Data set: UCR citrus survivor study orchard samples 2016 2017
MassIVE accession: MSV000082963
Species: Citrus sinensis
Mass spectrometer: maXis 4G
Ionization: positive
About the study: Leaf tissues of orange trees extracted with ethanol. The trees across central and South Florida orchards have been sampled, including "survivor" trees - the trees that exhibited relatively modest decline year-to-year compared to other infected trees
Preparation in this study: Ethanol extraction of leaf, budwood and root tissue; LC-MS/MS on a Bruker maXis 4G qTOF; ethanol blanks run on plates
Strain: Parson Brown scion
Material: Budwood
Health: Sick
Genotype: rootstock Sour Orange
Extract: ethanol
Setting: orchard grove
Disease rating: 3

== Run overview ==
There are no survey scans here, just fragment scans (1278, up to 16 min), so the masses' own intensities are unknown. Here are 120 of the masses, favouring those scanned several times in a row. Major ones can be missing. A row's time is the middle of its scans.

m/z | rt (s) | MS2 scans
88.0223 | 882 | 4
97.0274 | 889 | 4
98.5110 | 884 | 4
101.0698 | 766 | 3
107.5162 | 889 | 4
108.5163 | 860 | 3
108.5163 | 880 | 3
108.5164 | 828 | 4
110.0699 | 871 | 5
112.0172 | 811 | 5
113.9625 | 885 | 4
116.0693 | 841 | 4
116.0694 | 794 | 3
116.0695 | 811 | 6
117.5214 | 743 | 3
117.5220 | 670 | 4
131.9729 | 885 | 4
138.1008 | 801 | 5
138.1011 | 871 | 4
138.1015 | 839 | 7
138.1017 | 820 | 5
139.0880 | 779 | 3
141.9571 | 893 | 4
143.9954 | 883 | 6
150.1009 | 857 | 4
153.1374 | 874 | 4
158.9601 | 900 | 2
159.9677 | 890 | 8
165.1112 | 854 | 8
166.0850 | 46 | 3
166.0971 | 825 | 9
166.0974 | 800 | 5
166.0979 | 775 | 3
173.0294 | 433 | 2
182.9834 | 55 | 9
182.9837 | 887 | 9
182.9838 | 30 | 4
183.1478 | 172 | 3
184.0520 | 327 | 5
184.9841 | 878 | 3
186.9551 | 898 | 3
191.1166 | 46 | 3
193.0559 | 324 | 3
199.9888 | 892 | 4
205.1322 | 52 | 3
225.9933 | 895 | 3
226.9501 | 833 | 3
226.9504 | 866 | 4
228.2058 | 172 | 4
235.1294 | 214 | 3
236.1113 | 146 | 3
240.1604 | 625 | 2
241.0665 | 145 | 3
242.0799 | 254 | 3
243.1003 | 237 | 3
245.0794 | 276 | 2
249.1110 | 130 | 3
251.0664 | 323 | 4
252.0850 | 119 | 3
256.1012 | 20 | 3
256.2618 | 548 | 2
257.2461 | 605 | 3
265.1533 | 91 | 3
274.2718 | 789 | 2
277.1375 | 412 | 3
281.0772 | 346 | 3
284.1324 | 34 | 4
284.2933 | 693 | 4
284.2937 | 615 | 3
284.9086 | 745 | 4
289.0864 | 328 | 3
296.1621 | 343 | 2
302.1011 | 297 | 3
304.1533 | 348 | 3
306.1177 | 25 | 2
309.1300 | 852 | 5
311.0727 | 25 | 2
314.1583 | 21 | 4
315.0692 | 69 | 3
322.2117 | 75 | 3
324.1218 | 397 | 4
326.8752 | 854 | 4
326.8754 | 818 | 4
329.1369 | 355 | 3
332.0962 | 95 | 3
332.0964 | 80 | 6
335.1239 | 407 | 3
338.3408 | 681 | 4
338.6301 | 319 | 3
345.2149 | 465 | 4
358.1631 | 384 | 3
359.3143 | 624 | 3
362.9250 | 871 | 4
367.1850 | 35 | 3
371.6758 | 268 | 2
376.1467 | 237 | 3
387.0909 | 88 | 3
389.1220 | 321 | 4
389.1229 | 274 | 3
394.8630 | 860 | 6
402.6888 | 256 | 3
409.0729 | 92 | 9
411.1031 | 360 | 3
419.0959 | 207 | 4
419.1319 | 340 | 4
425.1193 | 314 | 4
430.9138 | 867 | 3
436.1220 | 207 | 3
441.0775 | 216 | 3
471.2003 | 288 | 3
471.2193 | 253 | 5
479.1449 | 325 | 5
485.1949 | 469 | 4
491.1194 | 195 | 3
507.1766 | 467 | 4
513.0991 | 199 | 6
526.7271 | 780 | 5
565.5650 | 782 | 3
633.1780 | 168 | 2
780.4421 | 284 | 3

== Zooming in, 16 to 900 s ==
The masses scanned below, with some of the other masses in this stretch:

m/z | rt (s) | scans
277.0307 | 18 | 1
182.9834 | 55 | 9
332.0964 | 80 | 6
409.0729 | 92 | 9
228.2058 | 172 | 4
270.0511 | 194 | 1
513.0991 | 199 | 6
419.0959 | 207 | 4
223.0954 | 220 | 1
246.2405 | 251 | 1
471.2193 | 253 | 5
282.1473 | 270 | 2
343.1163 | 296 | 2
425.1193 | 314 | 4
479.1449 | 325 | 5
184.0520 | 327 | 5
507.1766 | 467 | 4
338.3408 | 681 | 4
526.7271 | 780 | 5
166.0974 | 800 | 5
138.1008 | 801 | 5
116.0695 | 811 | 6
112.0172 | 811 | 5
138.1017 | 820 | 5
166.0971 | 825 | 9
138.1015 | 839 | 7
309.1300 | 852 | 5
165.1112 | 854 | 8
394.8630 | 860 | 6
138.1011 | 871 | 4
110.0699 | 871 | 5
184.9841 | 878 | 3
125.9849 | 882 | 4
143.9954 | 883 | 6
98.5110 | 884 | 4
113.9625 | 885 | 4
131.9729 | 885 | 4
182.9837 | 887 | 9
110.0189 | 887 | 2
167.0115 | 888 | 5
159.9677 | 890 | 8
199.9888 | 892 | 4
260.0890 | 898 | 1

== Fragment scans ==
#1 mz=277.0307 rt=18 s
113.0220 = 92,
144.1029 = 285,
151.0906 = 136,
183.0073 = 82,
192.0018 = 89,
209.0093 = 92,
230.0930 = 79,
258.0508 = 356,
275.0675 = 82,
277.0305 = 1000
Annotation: Best ion formula, uncertain: C8H14KO8+. Another ion of the same compound would help confirm this.

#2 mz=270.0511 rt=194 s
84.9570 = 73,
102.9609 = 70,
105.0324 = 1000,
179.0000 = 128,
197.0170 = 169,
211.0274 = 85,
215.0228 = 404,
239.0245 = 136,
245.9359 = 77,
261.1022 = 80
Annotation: Ranked ion formulas (unconfirmed): C8H11F3N3O2S+, score 0.15. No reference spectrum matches.

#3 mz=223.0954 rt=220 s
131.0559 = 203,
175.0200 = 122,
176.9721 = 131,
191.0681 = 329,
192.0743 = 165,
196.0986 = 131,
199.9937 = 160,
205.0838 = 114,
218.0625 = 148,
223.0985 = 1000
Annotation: Neutral losses: H2O to 205.0838, CH4O to 191.0681. No confident formula. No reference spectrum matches.

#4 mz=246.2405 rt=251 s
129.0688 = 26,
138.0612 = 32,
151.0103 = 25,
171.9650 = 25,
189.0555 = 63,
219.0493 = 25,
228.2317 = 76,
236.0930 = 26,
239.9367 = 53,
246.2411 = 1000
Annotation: Composition C14H32NO2+; not identified further. This scan alone may not settle the call.

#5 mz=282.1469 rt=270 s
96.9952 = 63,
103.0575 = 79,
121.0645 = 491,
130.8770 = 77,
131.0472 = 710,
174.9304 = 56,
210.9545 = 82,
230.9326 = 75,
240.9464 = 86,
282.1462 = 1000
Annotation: Best ion formula, uncertain: C18H20NO2+. This scan alone may not settle the call.

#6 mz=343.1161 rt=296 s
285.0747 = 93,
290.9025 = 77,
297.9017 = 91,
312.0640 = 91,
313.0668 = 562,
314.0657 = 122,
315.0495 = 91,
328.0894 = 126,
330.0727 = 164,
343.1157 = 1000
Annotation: Composition C19H19O6+; not identified further. This scan alone may not settle the call.

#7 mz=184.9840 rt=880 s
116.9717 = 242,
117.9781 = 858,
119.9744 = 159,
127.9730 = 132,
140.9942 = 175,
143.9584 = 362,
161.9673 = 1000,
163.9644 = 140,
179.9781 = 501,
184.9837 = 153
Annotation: Likely inorganic or metal-containing ion.

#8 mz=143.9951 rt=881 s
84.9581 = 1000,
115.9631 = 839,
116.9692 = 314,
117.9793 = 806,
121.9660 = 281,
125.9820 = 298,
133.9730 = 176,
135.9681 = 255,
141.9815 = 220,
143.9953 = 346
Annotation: Likely inorganic or metal-containing ion.

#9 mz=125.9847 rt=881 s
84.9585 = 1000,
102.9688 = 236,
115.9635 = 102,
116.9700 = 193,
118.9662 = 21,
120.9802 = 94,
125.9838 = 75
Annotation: Likely inorganic or metal-containing ion.

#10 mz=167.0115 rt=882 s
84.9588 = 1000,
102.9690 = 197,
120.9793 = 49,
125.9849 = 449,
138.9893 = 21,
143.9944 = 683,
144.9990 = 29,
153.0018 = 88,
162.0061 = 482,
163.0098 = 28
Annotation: Likely inorganic or metal-containing ion.

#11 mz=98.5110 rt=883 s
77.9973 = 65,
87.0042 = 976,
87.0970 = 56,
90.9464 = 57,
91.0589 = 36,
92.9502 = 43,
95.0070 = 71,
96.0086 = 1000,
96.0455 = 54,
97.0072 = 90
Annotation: No confident formula. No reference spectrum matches.

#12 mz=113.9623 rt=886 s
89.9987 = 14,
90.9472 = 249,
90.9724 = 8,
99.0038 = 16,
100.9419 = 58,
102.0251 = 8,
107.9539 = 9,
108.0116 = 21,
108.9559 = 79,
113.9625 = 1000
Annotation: Likely inorganic or metal-containing ion. This scan alone may not settle the call.

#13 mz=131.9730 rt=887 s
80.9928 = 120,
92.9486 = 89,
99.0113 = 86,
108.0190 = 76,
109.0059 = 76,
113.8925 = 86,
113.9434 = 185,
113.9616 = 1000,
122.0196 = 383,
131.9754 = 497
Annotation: Likely iron adduct ion: FeC2H6NO2+. This scan alone may not settle the call.

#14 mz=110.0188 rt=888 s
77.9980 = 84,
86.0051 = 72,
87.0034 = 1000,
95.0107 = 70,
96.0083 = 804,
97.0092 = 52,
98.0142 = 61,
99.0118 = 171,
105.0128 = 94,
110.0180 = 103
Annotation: Likely inorganic or metal-containing ion.

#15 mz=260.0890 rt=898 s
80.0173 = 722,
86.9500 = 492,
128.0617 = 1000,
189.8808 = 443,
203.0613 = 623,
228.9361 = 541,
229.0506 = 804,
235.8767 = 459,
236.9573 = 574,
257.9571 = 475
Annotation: Best ion formula, uncertain: C14H14NO4+. This scan alone may not settle the call.

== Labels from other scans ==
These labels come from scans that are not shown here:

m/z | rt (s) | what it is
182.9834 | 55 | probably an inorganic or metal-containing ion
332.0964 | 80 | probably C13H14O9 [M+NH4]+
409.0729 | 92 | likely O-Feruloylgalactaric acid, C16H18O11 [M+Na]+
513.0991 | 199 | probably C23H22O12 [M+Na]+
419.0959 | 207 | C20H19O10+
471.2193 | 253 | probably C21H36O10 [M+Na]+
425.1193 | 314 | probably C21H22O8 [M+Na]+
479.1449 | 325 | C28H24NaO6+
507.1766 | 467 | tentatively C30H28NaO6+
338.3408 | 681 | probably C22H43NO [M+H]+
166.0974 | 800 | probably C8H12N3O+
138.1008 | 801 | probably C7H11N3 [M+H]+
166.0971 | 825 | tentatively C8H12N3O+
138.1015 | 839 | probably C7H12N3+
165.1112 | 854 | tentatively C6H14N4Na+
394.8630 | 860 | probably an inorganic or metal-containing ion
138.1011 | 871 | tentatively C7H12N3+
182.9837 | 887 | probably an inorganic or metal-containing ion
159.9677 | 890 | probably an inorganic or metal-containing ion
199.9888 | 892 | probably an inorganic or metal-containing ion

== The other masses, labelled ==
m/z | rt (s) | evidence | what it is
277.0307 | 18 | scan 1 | tentatively C8H14KO8+
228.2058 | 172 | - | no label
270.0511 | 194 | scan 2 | no label
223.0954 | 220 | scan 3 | no label
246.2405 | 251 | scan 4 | probably C14H32NO2+
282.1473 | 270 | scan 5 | tentatively C18H20NO2+
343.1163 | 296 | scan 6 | probably C19H19O6+
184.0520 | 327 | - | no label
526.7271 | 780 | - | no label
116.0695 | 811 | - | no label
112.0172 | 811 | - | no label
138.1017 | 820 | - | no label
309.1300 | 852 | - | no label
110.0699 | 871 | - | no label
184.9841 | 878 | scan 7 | probably an inorganic or metal-containing ion
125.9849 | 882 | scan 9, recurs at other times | probably an inorganic or metal-containing ion (perhaps background, or a peak's tail)
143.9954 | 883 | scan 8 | probably an inorganic or metal-containing ion
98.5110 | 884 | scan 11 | no label
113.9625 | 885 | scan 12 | probably an inorganic or metal-containing ion
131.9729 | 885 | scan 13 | probably an iron adduct ion
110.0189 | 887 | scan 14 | probably an inorganic or metal-containing ion
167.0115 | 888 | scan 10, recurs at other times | probably an inorganic or metal-containing ion (perhaps background, or a peak's tail)
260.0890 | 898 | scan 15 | tentatively C14H14NO4+